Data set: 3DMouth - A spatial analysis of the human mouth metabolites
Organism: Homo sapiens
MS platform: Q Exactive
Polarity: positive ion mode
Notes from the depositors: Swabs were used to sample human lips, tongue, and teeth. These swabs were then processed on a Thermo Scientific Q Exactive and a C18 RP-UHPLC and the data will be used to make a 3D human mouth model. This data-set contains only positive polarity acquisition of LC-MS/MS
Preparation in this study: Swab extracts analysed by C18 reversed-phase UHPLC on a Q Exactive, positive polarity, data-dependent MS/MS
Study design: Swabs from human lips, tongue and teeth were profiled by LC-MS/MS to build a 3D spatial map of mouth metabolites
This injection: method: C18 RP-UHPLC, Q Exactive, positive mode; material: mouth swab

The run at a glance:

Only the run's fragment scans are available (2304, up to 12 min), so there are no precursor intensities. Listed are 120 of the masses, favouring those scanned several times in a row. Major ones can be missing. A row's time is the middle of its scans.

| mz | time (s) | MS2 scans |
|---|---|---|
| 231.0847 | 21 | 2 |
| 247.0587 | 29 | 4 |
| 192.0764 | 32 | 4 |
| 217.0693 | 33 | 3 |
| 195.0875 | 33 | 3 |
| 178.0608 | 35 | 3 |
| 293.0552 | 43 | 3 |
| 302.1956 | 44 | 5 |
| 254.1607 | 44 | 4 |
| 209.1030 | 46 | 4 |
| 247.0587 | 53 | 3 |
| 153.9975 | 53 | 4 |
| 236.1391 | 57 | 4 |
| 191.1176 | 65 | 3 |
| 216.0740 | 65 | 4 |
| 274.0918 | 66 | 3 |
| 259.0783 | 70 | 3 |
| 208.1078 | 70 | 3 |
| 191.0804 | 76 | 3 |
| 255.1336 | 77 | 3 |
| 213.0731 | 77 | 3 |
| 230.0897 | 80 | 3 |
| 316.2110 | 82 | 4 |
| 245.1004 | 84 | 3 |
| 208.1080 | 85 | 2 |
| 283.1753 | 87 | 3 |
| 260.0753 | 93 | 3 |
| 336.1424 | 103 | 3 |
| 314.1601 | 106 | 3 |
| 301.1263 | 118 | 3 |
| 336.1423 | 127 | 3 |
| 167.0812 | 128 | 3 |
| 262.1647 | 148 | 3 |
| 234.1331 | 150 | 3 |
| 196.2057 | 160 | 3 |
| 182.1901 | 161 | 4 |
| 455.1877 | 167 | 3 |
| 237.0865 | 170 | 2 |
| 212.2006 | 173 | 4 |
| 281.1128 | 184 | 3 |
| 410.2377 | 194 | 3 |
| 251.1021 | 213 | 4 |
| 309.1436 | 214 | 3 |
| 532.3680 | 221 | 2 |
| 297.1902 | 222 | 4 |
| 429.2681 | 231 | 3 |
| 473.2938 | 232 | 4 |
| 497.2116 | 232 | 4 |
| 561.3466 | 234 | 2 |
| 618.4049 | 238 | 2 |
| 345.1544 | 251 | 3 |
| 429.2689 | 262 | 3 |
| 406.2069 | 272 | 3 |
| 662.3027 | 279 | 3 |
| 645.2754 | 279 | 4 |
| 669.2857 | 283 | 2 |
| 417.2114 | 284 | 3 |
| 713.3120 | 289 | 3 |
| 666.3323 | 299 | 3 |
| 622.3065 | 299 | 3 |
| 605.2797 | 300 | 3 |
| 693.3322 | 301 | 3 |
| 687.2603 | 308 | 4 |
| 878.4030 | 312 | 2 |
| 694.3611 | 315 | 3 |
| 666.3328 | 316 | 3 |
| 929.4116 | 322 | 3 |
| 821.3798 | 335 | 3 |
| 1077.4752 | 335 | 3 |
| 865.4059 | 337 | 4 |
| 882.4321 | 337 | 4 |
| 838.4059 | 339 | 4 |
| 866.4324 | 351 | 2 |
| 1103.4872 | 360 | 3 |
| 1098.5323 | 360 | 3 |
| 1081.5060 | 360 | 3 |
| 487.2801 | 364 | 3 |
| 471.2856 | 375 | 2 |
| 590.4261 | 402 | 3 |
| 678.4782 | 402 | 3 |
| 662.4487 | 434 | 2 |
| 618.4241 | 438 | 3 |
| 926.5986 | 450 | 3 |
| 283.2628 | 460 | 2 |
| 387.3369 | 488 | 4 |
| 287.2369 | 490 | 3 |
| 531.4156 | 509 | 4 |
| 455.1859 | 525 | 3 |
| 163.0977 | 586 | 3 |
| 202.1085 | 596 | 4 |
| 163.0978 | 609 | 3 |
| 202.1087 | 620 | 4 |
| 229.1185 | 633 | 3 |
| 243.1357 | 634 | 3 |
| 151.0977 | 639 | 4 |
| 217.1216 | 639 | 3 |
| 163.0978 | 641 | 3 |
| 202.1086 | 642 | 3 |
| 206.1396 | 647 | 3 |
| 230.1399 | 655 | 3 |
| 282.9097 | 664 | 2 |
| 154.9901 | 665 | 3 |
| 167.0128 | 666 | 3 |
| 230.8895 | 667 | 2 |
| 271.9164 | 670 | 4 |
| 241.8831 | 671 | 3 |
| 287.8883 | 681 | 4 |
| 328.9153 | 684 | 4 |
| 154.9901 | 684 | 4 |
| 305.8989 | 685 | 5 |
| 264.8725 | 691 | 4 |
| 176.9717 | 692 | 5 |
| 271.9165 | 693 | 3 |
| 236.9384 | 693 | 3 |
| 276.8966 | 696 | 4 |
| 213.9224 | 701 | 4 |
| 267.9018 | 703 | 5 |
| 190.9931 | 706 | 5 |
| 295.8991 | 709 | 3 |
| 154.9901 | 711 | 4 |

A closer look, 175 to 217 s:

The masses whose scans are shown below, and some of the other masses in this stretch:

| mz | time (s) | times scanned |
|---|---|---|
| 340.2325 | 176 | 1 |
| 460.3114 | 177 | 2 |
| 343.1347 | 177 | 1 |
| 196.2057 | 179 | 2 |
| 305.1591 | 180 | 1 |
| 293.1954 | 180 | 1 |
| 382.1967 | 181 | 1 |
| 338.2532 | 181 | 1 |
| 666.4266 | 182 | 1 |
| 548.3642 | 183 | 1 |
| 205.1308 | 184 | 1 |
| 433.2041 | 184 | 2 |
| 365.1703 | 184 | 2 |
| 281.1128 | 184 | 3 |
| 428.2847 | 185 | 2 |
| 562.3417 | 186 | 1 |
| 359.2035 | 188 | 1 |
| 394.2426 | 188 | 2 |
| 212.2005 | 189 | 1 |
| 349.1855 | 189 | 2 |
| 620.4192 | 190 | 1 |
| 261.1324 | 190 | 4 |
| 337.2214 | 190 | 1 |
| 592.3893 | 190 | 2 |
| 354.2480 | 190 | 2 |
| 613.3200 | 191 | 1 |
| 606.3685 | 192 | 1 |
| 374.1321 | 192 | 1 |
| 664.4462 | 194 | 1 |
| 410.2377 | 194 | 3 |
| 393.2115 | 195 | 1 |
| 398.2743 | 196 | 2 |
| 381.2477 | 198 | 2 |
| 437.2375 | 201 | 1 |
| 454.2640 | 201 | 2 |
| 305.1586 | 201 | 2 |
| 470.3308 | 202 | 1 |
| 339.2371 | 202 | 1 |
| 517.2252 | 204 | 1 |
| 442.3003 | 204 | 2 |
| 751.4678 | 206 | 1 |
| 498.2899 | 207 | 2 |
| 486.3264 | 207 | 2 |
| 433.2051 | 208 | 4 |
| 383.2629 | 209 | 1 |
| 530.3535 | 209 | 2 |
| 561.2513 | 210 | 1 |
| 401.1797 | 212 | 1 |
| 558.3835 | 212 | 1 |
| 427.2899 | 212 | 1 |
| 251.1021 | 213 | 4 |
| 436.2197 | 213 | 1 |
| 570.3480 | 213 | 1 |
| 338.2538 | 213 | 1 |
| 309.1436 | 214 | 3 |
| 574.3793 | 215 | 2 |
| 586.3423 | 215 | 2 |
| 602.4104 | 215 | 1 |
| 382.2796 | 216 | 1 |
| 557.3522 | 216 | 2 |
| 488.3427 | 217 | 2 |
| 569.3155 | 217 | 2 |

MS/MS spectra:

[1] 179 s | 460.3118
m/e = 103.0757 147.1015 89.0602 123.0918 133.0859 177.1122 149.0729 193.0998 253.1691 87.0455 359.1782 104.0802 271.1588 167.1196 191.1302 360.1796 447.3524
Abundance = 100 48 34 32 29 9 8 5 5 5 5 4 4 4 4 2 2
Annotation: Tentatively COCCOCCOCCOCCOCCOCCOCCOCCOCCOC (C20H42O10, [M+NH4]+). (p = 0.66). Class: Organooxygen compounds.
Annotated peaks:
  87.0455: C4H7O2+
  89.0602: C4H9O2+
  103.0757: C5H11O2+
  147.1015: C7H15O3+
  177.1122: C8H17O4+
Chance of each structure for C20H42O10 [M+NH4]+:
  COCCOCCOCCOCCOCCOCCOCCOCCOCCOC: 0.66
  something else: 0.34

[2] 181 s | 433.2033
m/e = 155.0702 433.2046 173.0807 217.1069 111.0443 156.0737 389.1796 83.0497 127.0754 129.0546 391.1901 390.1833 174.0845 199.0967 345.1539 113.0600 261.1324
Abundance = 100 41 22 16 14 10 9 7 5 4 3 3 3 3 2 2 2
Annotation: Tentatively 1,4,7,14,17,20-hexaoxacyclohexacosane-8,13,21,26-tetrone, O=C1CCCCC(=O)OCCOCCOC(=O)CCCCC(=O)OCCOCCO1 (C20H32O10, [M+H]+). (p = 0.67). Class: Carboxylic acids and derivatives.
Annotated peaks:
  83.0497: C5H7O+
  111.0443: C6H7O2+
  127.0754: C7H11O2+
  129.0546: C6H9O3+
  173.0807: C8H13O4+
  217.1069: C10H17O5+
  389.1796: C18H29O9+ (C2H4O lost)
  433.2046: C20H33O10+ precursor
Chance of each structure for C20H32O10 [M+H]+:
  1,4,7,14,17,20-hexaoxacyclohexacosane-8,13,21,26-tetrone, O=C1CCCCC(=O)OCCOCCOC(=O)CCCCC(=O)OCCOCCO1: 0.67
  something else: 0.33

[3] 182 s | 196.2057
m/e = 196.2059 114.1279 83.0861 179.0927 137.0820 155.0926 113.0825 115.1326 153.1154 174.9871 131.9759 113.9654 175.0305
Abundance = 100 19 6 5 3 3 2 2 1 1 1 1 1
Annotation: Likely N,N-Dicyclohexylmethylamine, CN(C1CCCCC1)C1CCCCC1 (C13H25N, [M+H]+). (p = 0.71).
Annotated peaks:
  83.0861: C6H11+ (*C1CCCCC1)
  114.1279: C7H16N+ (*N(C)C1CCCCC1)
  196.2059: C13H26N+ precursor
Chance of each structure for C13H25N [M+H]+:
  N,N-Dicyclohexylmethylamine, CN(C1CCCCC1)C1CCCCC1: 0.71
  N-hept-6-enylcyclohexanamine, C=CCCCCCNC1CCCCC1: 0.08
  something else: 0.21

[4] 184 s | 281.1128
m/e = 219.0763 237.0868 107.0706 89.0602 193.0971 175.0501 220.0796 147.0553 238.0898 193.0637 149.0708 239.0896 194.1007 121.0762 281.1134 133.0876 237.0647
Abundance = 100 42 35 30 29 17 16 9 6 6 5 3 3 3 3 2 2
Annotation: Ion formula C13H17N2O5+; adduct and structure open. (p = 0.92). Class: Benzene and substituted derivatives. A better scan would help confirm this.
Annotated peaks:
  89.0602: C4H9O2+ (C9H8N2O3 lost)
  107.0706: C4H11O3+ (C9H6N2O2 lost)
  147.0553: C8H7N2O+ (C5H10O4 lost)
  149.0708: C8H9N2O+ (C5H8O4 lost)
  175.0501: C9H7N2O2+ (C4H10O3 lost)
  193.0971: C10H13N2O2+ (C3H4O3 lost)
  219.0763: C11H11N2O3+ (C2H6O2 lost)
  237.0868: C11H13N2O4+ (C2H4O lost)
  281.1134: C13H17N2O5+ precursor
Chance of each structure:
  Cc1ccc(NC(=O)OCCO)cc1NC(=O)OCCO as [M+H-H2O]+: 0.27
  C=COC(=O)Nc1cc(NC(=O)OCCO)ccc1C as [M+H]+ (in silico): 0.03
  something else: 0.70

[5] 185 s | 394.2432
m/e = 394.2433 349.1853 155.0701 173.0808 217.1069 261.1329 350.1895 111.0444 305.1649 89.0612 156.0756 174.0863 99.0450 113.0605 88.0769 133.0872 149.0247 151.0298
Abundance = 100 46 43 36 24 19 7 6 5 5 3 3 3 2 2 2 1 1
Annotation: Tentative composition C18H36NO8+. A better scan would help confirm this. (p = 0.79).
Annotated peaks:
  88.0769: C4H10NO+
  89.0612: C4H9O2+
  99.0450: C5H7O2+
  111.0444: C6H7O2+
  113.0605: C6H9O2+
  173.0808: C8H13O4+
  217.1069: C10H17O5+ (C8H19NO3 lost)
  261.1329: C12H21O6+ (C6H15NO2 lost)
  349.1853: C16H29O8+ (C2H7N lost)
  394.2433: C18H36NO8+ precursor

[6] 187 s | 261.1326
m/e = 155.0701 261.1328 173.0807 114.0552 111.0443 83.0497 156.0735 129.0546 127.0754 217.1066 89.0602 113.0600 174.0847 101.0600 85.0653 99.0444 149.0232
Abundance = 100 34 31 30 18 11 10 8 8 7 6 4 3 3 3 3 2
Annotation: Tentatively 1,4,7,10-tetraoxacyclohexadecane-11,16-dione, O=C1CCCCC(=O)OCCOCCOCCO1 (C12H20O6, [M+H]+). (p = 0.54).
Annotated peaks:
  83.0497: C5H7O+ (C7H14O5 lost)
  89.0602: C4H9O2+ (C8H12O4 lost)
  111.0443: C6H7O2+ (C6H14O4 lost)
  127.0754: C7H11O2+ (C5H10O4 lost)
  129.0546: C6H9O3+ (C6H12O3 lost)
  173.0807: C8H13O4+ (C4H8O2 lost)
  217.1066: C10H17O5+ (C2H4O lost)
  261.1328: C12H21O6+ precursor
Chance of each structure for C12H20O6 [M+H]+:
  1,4,7,10-tetraoxacyclohexadecane-11,16-dione, O=C1CCCCC(=O)OCCOCCOCCO1: 0.54
  something else: 0.46

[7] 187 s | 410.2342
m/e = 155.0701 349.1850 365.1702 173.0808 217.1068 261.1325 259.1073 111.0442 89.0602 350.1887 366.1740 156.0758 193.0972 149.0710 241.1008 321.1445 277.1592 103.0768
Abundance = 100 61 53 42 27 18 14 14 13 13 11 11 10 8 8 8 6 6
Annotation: Tentative composition C18H36NO9+. A better scan would help confirm this. (p = 0.52).
Annotated peaks:
  89.0602: C4H9O2+
  103.0768: C5H11O2+
  111.0442: C6H7O2+
  173.0808: C8H13O4+
  217.1068: C10H17O5+ (C8H19NO4 lost)
  261.1325: C12H21O6+ (C6H15NO3 lost)
  349.1850: C16H29O8+ (C2H7NO lost)

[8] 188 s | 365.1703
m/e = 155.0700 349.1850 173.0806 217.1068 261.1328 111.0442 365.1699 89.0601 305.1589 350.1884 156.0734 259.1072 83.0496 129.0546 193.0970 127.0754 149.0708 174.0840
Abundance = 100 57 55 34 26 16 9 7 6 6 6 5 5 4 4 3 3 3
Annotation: Ion C18H25N2O6+, likely [M+H]+ of C18H24N2O6; structure open. A better scan would help confirm this. (p = 0.83).
Annotated peaks:
  83.0496: C5H7O+
  89.0601: C4H9O2+
  111.0442: C6H7O2+
  129.0546: C6H9O3+
  173.0806: C8H13O4+ (C10H12N2O2 lost)
  217.1068: C10H17O5+ (C8H8N2O lost)
  259.1072: C14H15N2O3+ (C4H10O3 lost)
  261.1328: C12H21O6+ (C6H4N2 lost)
  365.1699: C18H25N2O6+ precursor

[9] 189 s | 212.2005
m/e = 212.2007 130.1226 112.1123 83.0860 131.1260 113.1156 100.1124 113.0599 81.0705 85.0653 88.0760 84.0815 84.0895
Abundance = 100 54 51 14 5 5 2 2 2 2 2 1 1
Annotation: Ion C13H26NO+, likely [M+H]+ of C13H25NO; structure open. (p = 0.73).
Annotated peaks:
  83.0860: C6H11+ (C7H15NO lost)
  100.1124: C6H14N+ (C7H12O lost)
  112.1123: C7H14N+ (C6H12O lost)
  130.1226: C7H16NO+ (C6H10 lost)
  212.2007: C13H26NO+ precursor

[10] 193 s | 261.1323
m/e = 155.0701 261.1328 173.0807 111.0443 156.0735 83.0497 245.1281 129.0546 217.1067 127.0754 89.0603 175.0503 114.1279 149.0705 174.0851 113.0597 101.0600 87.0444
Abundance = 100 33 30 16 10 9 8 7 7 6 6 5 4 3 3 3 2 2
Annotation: Probably not a sample metabolite as such: magnesium adduct ion, MgC12H19N3O2+. (p = 0.65)

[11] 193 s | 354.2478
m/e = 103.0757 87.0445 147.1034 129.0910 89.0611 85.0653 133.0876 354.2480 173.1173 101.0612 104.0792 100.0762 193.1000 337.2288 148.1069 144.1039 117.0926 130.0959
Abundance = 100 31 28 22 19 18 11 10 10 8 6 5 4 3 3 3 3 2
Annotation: Ion C16H36NO7+, likely [M+NH4]+ of C16H32O7; structure open. (p = 0.87). Class: Organooxygen compounds.
Annotated peaks:
  85.0653: C5H9O+
  87.0445: C4H7O2+
  89.0611: C4H9O2+
  101.0612: C5H9O2+
  103.0757: C5H11O2+
  129.0910: C7H13O2+
  147.1034: C7H15O3+
  173.1173: C9H17O3+
  354.2480: C16H36NO7+ precursor

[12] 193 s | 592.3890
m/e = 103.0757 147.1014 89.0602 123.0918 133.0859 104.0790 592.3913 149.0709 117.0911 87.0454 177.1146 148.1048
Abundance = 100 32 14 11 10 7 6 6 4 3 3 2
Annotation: Tentatively COCCOCCOCCOCCOCCOCCOCCOCCOCCOCCOCCOCCOC (C26H54O13, [M+NH4]+). (p = 0.58). Class: Organooxygen compounds.
Annotated peaks:
  89.0602: C4H9O2+
  103.0757: C5H11O2+
  147.1014: C7H15O3+
  592.3913: C26H58NO13+ precursor
Chance of each structure for C26H54O13 [M+NH4]+:
  COCCOCCOCCOCCOCCOCCOCCOCCOCCOCCOCCOCCOC: 0.58
  something else: 0.42

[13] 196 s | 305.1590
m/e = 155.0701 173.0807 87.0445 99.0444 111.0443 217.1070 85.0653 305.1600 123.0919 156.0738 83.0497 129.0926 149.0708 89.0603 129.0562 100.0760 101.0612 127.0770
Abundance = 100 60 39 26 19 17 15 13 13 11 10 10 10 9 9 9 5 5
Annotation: Ion formula C14H25O7+; adduct and structure open. A better scan would help confirm this. (p = 0.92).
Annotated peaks:
  83.0497: C5H7O+
  85.0653: C5H9O+
  87.0445: C4H7O2+
  89.0603: C4H9O2+
  99.0444: C5H7O2+
  101.0612: C5H9O2+
  111.0443: C6H7O2+ (C8H18O5 lost)
  127.0770: C7H11O2+ (C7H14O5 lost)
  129.0562: C6H9O3+ (C8H16O4 lost)
  129.0926: C7H13O2+ (C7H12O5 lost)
  173.0807: C8H13O4+ (C6H12O3 lost)
  217.1070: C10H17O5+ (C4H8O2 lost)
  305.1600: C14H25O7+ precursor

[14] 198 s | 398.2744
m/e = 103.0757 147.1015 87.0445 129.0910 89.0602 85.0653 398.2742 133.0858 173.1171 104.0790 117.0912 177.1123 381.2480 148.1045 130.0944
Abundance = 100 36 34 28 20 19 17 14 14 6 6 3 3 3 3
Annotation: Tentatively C=CCOCCOCCOCCOCCOCCOCCOCCOC (C18H36O8, [M+NH4]+). (p = 0.69). Class: Organooxygen compounds.
Annotated peaks:
  85.0653: C5H9O+
  87.0445: C4H7O2+
  89.0602: C4H9O2+
  103.0757: C5H11O2+
  117.0912: C6H13O2+
  129.0910: C7H13O2+
  147.1015: C7H15O3+
  173.1171: C9H17O3+
  398.2742: C18H40NO8+ precursor
Chance of each structure for C18H36O8 [M+NH4]+:
  C=CCOCCOCCOCCOCCOCCOCCOCCOC: 0.69
  something else: 0.31

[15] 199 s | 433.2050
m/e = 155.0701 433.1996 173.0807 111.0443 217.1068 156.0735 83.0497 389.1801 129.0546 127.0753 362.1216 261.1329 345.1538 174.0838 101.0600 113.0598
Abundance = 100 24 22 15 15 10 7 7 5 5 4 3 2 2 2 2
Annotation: Tentatively 1,4,7,14,17,20-hexaoxacyclohexacosane-8,13,21,26-tetrone, O=C1CCCCC(=O)OCCOCCOC(=O)CCCCC(=O)OCCOCCO1 (C20H32O10, [M+H]+). (p = 0.67). Class: Carboxylic acids and derivatives.
Annotated peaks:
  83.0497: C5H7O+
  111.0443: C6H7O2+
  127.0753: C7H11O2+
  129.0546: C6H9O3+
  173.0807: C8H13O4+
  217.1068: C10H17O5+
  389.1801: C18H29O9+ (C2H4O lost)
Chance of each structure for C20H32O10 [M+H]+:
  1,4,7,14,17,20-hexaoxacyclohexacosane-8,13,21,26-tetrone, O=C1CCCCC(=O)OCCOCCOC(=O)CCCCC(=O)OCCOCCO1: 0.67
  something else: 0.33

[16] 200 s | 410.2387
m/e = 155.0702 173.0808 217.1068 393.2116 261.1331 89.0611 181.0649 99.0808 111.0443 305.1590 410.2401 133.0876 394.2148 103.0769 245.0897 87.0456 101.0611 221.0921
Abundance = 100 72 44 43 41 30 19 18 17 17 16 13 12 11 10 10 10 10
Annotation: Ion C18H36NO9+, likely [M+NH4]+ of C18H32O9; structure open. (p = 0.87).
Annotated peaks:
  87.0456: C4H7O2+
  89.0611: C4H9O2+
  99.0808: C6H11O+
  101.0611: C5H9O2+
  103.0769: C5H11O2+
  111.0443: C6H7O2+
  173.0808: C8H13O4+
  181.0649: C13H9O+
  217.1068: C10H17O5+ (C8H19NO4 lost)
  245.0897: C7H17O9+ (C11H19N lost)
  261.1331: C12H21O6+ (C6H15NO3 lost)
  305.1590: C14H25O7+ (C4H11NO2 lost)
  393.2116: C18H33O9+ (NH3 lost)
  410.2401: C18H36NO9+ precursor
Chance of each structure for C18H32O9 [M+NH4]+:
  O=C1CCCCC(=O)OCCOCCOCCOCCOCCOCCO1 (in silico): 0.12
  something else: 0.88

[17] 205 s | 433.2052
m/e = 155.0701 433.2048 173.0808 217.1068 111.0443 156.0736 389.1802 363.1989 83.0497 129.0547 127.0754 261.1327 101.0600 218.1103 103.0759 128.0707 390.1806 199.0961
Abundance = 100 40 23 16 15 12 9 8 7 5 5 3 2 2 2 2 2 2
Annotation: Tentatively 1,4,7,14,17,20-hexaoxacyclohexacosane-8,13,21,26-tetrone, O=C1CCCCC(=O)OCCOCCOC(=O)CCCCC(=O)OCCOCCO1 (C20H32O10, [M+H]+). (p = 0.67). Class: Carboxylic acids and derivatives.
Annotated peaks:
  83.0497: C5H7O+
  111.0443: C6H7O2+
  127.0754: C7H11O2+
  129.0547: C6H9O3+
  173.0808: C8H13O4+
  217.1068: C10H17O5+
  389.1802: C18H29O9+ (C2H4O lost)
  433.2048: C20H33O10+ precursor
Chance of each structure for C20H32O10 [M+H]+:
  1,4,7,14,17,20-hexaoxacyclohexacosane-8,13,21,26-tetrone, O=C1CCCCC(=O)OCCOCCOC(=O)CCCCC(=O)OCCOCCO1: 0.67
  something else: 0.33

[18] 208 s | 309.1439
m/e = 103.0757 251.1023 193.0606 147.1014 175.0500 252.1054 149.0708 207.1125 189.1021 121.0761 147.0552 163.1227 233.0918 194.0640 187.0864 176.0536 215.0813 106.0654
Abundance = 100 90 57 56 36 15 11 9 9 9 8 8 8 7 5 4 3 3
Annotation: Ion C15H21N2O5+, likely [M+H]+ of C15H20N2O5; structure open. (p = 0.89).
Annotated peaks:
  103.0757: C5H11O2+
  121.0761: C7H9N2+ (C8H12O5 lost)
  147.0552: C8H7N2O+ (C7H14O4 lost)
  147.1014: C7H15O3+ (C8H6N2O2 lost)
  149.0708: C8H9N2O+ (C7H12O4 lost)
  163.1227: C10H15N2+ (C5H6O5 lost)
  175.0500: C9H7N2O2+ (C6H14O3 lost)
  187.0864: C11H11N2O+ (C4H10O4 lost)
  189.1021: C11H13N2O+ (C4H8O4 lost)
  193.0606: C9H9N2O3+ (C6H12O2 lost)
  207.1125: C11H15N2O2+ (C4H6O3 lost)
  233.0918: C12H13N2O3+ (C3H8O2 lost)
  251.1023: C12H15N2O4+ (C3H6O lost)

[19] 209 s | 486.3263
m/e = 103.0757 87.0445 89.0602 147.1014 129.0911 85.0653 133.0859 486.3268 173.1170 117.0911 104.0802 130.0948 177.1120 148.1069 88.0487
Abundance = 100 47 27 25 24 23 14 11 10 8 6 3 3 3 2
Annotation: Tentatively C=CCOCCOCCOCCOCCOCCOCCOCCOCCOCCOC (C22H44O10, [M+NH4]+). (p = 0.61). Class: Organooxygen compounds.
Annotated peaks:
  85.0653: C5H9O+
  87.0445: C4H7O2+
  89.0602: C4H9O2+
  103.0757: C5H11O2+
  117.0911: C6H13O2+
  129.0911: C7H13O2+
  147.1014: C7H15O3+
  173.1170: C9H17O3+
  486.3268: C22H48NO10+ precursor
Chance of each structure for C22H44O10 [M+NH4]+:
  C=CCOCCOCCOCCOCCOCCOCCOCCOCCOCCOC: 0.61
  something else: 0.39

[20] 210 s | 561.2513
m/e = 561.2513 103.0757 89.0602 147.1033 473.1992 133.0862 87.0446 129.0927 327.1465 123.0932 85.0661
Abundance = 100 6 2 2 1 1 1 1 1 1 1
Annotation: Ion C24H42NaO13+, likely [M+Na]+ of C24H42O13; structure open. Another ion of the same compound would help confirm this. (p = 0.71).
Annotated peaks:
  85.0661: C5H9O+
  87.0446: C4H7O2+
  89.0602: C4H9O2+
  103.0757: C5H11O2+
  129.0927: C7H13O2+
  147.1033: C7H15O3+
  327.1465: C16H23O7+
  561.2513: C24H42NaO13+ precursor

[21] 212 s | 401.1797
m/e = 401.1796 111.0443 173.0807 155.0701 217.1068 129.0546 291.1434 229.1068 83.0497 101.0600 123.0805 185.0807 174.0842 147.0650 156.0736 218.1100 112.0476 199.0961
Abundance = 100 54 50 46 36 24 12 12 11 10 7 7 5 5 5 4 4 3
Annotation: Probably not a sample metabolite as such: magnesium adduct ion, MgC13H33N2O8S+. (p = 0.63)

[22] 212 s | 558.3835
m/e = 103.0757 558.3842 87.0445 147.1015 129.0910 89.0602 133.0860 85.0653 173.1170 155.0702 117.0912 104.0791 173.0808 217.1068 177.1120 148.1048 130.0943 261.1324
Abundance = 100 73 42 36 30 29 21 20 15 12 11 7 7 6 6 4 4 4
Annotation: Ion C26H56NO11+, likely [M+NH4]+ of C26H52O11; structure open. A better scan would help confirm this. (p = 0.80).
Annotated peaks:
  85.0653: C5H9O+
  87.0445: C4H7O2+
  89.0602: C4H9O2+
  103.0757: C5H11O2+
  117.0912: C6H13O2+
  129.0910: C7H13O2+
  147.1015: C7H15O3+
  173.0808: C8H13O4+
  173.1170: C9H17O3+
  177.1120: C8H17O4+
  217.1068: C10H17O5+
  558.3842: C26H56NO11+ precursor
Chance of each structure:
  COCCOCCOCCOCCOCCOCCOCCOCCOCCCCC(=O)OC(C)(C)C as [M+NH4]+ (in silico): 0.06
  CCCNCCOCCOCCOCCOCCOCCOCCOCCOCCOCCOCCOC as [M+H]+: 0.05
  something else: 0.89

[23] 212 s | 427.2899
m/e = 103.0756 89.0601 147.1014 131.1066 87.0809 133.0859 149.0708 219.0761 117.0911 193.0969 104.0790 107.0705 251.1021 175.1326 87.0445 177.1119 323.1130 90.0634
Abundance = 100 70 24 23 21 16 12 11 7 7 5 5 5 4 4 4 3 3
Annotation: Tentatively CCCOCCOCCOCCOCCOCCOCCOCCOCCOC or a related isomer (C20H42O9, [M+H]+). (p = 0.51). Class: Organooxygen compounds.
Annotated peaks:
  87.0809: C5H11O+
  89.0601: C4H9O2+
  103.0756: C5H11O2+
  107.0705: C4H11O3+
  117.0911: C6H13O2+
  131.1066: C7H15O2+
  147.1014: C7H15O3+
  175.1326: C9H19O3+
Chance of each structure for C20H42O9 [M+H]+:
  CCCOCCOCCOCCOCCOCCOCCOCCOCCOC: 0.16
  COCCOCCOCCOCCOCCOCCOCCOCCOC(C)C: 0.04
  something else: 0.80

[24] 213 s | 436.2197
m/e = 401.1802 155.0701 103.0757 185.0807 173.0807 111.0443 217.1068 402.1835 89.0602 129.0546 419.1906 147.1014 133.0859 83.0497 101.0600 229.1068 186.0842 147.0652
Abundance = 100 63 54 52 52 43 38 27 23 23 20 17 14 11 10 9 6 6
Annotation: Ion C19H34NO10+, likely [M+NH4]+ of C19H30O10; structure open. (p = 0.87).
Annotated peaks:
  83.0497: C5H7O+
  89.0602: C4H9O2+
  101.0600: C5H9O2+
  103.0757: C5H11O2+
  111.0443: C6H7O2+
  129.0546: C6H9O3+
  147.0652: C6H11O4+
  147.1014: C7H15O3+
  173.0807: C8H13O4+
  185.0807: C9H13O4+
  217.1068: C10H17O5+
  229.1068: C11H17O5+
  401.1802: C19H29O9+ (H2O + NH3 lost)
  419.1906: C19H31O10+ (NH3 lost)

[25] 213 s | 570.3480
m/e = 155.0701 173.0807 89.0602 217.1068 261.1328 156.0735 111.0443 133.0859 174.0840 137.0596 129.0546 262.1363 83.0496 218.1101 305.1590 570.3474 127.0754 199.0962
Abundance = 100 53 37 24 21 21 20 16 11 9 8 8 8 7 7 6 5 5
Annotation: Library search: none. No confident formula. Fragments with one fitting formula: 89.0602 C4H9O2+. Often a marker: 89.0602 (polyethylene glycol unit); isomers are possible.

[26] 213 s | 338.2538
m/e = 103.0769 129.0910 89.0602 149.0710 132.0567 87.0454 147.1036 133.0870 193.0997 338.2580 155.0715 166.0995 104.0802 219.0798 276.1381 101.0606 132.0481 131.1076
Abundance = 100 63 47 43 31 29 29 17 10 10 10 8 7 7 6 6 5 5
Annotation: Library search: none. Formula candidates: C16H36NO6+, score 0.43. Fragments with one fitting formula: 103.0769 C5H11O2+, 89.0602 C4H9O2+, 87.0454 C4H7O2+. Often a marker: 89.0602 (polyethylene glycol unit); isomers are possible.

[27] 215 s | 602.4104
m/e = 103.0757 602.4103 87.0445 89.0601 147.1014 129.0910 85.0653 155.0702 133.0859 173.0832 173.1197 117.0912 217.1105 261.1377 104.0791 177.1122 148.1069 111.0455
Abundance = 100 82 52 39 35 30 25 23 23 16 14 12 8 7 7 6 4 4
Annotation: Tentative composition C28H60NO12+. (p = 0.60).
Annotated peaks:
  85.0653: C5H9O+
  87.0445: C4H7O2+
  89.0601: C4H9O2+
  103.0757: C5H11O2+
  117.0912: C6H13O2+
  129.0910: C7H13O2+
  147.1014: C7H15O3+
  177.1122: C8H17O4+
  602.4103: C28H60NO12+ precursor
Chance of each structure for C28H56O12 [M+NH4]+:
  C=CCOCCOCCOCCOCCOCCOCCOCCOCCOCCOCCOCCOC(C)C: 0.11
  something else: 0.89

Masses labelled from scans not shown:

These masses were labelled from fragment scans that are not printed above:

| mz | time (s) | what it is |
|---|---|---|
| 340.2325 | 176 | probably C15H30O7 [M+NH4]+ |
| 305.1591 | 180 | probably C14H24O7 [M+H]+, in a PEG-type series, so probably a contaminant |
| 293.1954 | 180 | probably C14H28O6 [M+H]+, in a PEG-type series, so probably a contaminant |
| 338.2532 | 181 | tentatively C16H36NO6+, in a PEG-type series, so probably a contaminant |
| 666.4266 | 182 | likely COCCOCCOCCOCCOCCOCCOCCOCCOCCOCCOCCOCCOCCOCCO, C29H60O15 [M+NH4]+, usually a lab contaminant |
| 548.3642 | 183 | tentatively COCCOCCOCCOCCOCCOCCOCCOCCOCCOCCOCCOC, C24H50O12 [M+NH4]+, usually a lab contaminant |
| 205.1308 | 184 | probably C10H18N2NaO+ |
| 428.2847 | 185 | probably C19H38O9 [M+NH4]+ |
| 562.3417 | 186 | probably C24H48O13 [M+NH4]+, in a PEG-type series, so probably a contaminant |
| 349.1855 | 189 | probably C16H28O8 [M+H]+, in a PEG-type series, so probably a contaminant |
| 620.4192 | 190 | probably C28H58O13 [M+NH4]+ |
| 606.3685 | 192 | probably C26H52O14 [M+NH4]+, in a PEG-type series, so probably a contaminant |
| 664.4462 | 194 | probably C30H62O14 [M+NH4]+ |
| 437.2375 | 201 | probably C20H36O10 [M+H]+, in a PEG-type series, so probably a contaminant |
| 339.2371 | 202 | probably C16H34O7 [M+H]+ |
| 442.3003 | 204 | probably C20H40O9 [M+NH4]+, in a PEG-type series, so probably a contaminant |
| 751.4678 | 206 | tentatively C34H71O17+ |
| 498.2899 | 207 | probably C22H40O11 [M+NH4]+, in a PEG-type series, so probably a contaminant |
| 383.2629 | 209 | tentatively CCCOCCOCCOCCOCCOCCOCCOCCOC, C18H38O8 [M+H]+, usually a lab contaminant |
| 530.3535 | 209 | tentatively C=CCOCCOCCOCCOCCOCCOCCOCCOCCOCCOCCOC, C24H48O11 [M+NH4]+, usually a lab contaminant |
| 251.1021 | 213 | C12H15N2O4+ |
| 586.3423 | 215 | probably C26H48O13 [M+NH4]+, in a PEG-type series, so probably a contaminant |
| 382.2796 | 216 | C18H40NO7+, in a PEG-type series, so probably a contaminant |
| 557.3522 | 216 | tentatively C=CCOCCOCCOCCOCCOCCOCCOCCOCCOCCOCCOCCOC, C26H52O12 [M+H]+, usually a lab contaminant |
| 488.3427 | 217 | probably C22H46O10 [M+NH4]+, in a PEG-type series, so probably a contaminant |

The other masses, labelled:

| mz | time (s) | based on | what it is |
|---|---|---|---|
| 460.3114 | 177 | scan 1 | tentatively COCCOCCOCCOCCOCCOCCOCCOCCOCCOC, C20H42O10 [M+NH4]+, usually a lab contaminant |
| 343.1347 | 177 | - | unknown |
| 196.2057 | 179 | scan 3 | likely N,N-Dicyclohexylmethylamine, C13H25N [M+H]+, usually a lab contaminant |
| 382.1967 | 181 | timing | probably [M+NH4]+ of the molecule that gives 365.1703 (C18H24N2O6) |
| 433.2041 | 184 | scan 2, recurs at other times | tentatively 1,4,7,14,17,20-hexaoxacyclohexacosane-8,13,21,26-tetrone, C20H32O10 [M+H]+, usually a lab contaminant (perhaps background, or a peak's tail) |
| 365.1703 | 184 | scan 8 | probably C18H24N2O6 [M+H]+ |
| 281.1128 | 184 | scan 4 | probably C13H17N2O5+ |
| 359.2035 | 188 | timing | probably [M+Na]+ of the molecule that gives 354.2480 (C16H32O7), in a PEG-type series, so probably a contaminant |
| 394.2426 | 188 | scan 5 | tentatively C18H36NO8+, in a PEG-type series, so probably a contaminant |
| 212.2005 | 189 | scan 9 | probably C13H25NO [M+H]+ |
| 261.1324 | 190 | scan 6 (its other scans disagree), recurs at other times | tentatively 1,4,7,10-tetraoxacyclohexadecane-11,16-dione, C12H20O6 [M+H]+, usually a lab contaminant (perhaps background, or a peak's tail) |
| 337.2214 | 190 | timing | probably [M+H]+ of the molecule that gives 354.2480 (C16H32O7), in a PEG-type series, so probably a contaminant |
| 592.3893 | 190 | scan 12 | tentatively COCCOCCOCCOCCOCCOCCOCCOCCOCCOCCOCCOCCOC, C26H54O13 [M+NH4]+, usually a lab contaminant |
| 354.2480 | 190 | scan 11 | probably C16H32O7 [M+NH4]+, in a PEG-type series, so probably a contaminant |
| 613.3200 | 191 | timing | probably [M+K]+ of the molecule that gives 592.3893 (tentatively COCCOCCOCCOCCOCCOCCOCCOCCOCCOCCOCCOCCOC), usually a lab contaminant |
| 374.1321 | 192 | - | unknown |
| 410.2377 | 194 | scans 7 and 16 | probably C18H32O9 [M+NH4]+, in a PEG-type series, so probably a contaminant |
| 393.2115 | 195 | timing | probably [M+H]+ of the molecule that gives 410.2377 (C18H32O9), in a PEG-type series, so probably a contaminant |
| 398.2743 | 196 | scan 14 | tentatively C=CCOCCOCCOCCOCCOCCOCCOCCOC, C18H36O8 [M+NH4]+, usually a lab contaminant |
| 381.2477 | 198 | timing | probably [M+H]+ of the molecule that gives 398.2743 (tentatively C=CCOCCOCCOCCOCCOCCOCCOCCOC), usually a lab contaminant |
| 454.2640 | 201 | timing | probably [M+NH4]+ of the molecule that gives 437.2375 (C20H36O10), in a PEG-type series, so probably a contaminant |
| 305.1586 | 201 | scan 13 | probably C14H25O7+, in a PEG-type series, so probably a contaminant |
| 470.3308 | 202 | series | probably an ethoxylated polymer, one of a series with steps of C2H4O |
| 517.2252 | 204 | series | probably an ethoxylated polymer, one of a series with steps of C2H4O |
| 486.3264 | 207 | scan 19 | tentatively C=CCOCCOCCOCCOCCOCCOCCOCCOCCOCCOC, C22H44O10 [M+NH4]+, usually a lab contaminant |
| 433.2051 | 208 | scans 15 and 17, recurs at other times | tentatively 1,4,7,14,17,20-hexaoxacyclohexacosane-8,13,21,26-tetrone, C20H32O10 [M+H]+, usually a lab contaminant (perhaps background, or a peak's tail) |
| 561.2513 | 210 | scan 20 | probably C24H42O13 [M+Na]+, in a PEG-type series, so probably a contaminant |
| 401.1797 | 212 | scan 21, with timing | probably [M+H-H2O]+ of the molecule that gives 436.2197 (C19H30O10) |
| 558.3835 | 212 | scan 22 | probably C26H52O11 [M+NH4]+, in a PEG-type series, so probably a contaminant |
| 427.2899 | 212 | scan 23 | tentatively CCCOCCOCCOCCOCCOCCOCCOCCOCCOC or an isomer, C20H42O9 [M+H]+, usually a lab contaminant |
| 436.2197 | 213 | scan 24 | probably C19H30O10 [M+NH4]+ |
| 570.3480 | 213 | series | probably an ethoxylated polymer, one of a series with steps of C2H4O |
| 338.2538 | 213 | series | probably an ethoxylated polymer, one of a series with steps of C2H4O |
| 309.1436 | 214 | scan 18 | probably C15H20N2O5 [M+H]+ |
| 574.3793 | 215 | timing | probably [M+NH4]+ of the molecule that gives 557.3522 (tentatively C=CCOCCOCCOCCOCCOCCOCCOCCOCCOCCOCCOCCOC), usually a lab contaminant |
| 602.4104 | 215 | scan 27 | tentatively C28H60NO12+, in a PEG-type series, so probably a contaminant |
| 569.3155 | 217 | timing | probably [M+H]+ of the molecule that gives 586.3423 (C26H48O13), in a PEG-type series, so probably a contaminant |

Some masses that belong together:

- At 184 s, 2 masses probably come from one molecule, C18H24N2O6: 365.1703 [M+H]+ and 382.1967 [M+NH4]+.
- At 190 s, 2 masses probably come from one molecule, tentatively COCCOCCOCCOCCOCCOCCOCCOCCOCCOCCOCCOCCOC (C26H54O13), usually a lab contaminant: 592.3893 [M+NH4]+ and 613.3200 [M+K]+.
- At 190 s, 3 masses probably come from one molecule, C16H32O7, in a PEG-type series, so probably a contaminant: 354.2480 [M+NH4]+, 337.2214 [M+H]+ and 359.2035 [M+Na]+.
- At 194 s, 2 masses probably come from one molecule, C18H32O9, in a PEG-type series, so probably a contaminant: 410.2377 [M+NH4]+ and 393.2115 [M+H]+.
- At 196 s, 2 masses probably come from one molecule, tentatively C=CCOCCOCCOCCOCCOCCOCCOCCOC (C18H36O8), usually a lab contaminant: 398.2743 [M+NH4]+ and 381.2477 [M+H]+.
- At 201 s, 2 masses probably come from one molecule, C20H36O10, in a PEG-type series, so probably a contaminant: 437.2375 [M+H]+ and 454.2640 [M+NH4]+.
- At 213 s, 2 masses probably come from one molecule, C19H30O10: 436.2197 [M+NH4]+ and 401.1797 [M+H-H2O]+.
- At 215 s, 2 masses probably come from one molecule, C26H48O13, in a PEG-type series, so probably a contaminant: 586.3423 [M+NH4]+ and 569.3155 [M+H]+.
- At 216 s, 2 masses probably come from one molecule, tentatively C=CCOCCOCCOCCOCCOCCOCCOCCOCCOCCOCCOCCOC (C26H52O12), usually a lab contaminant: 557.3522 [M+H]+ and 574.3793 [M+NH4]+.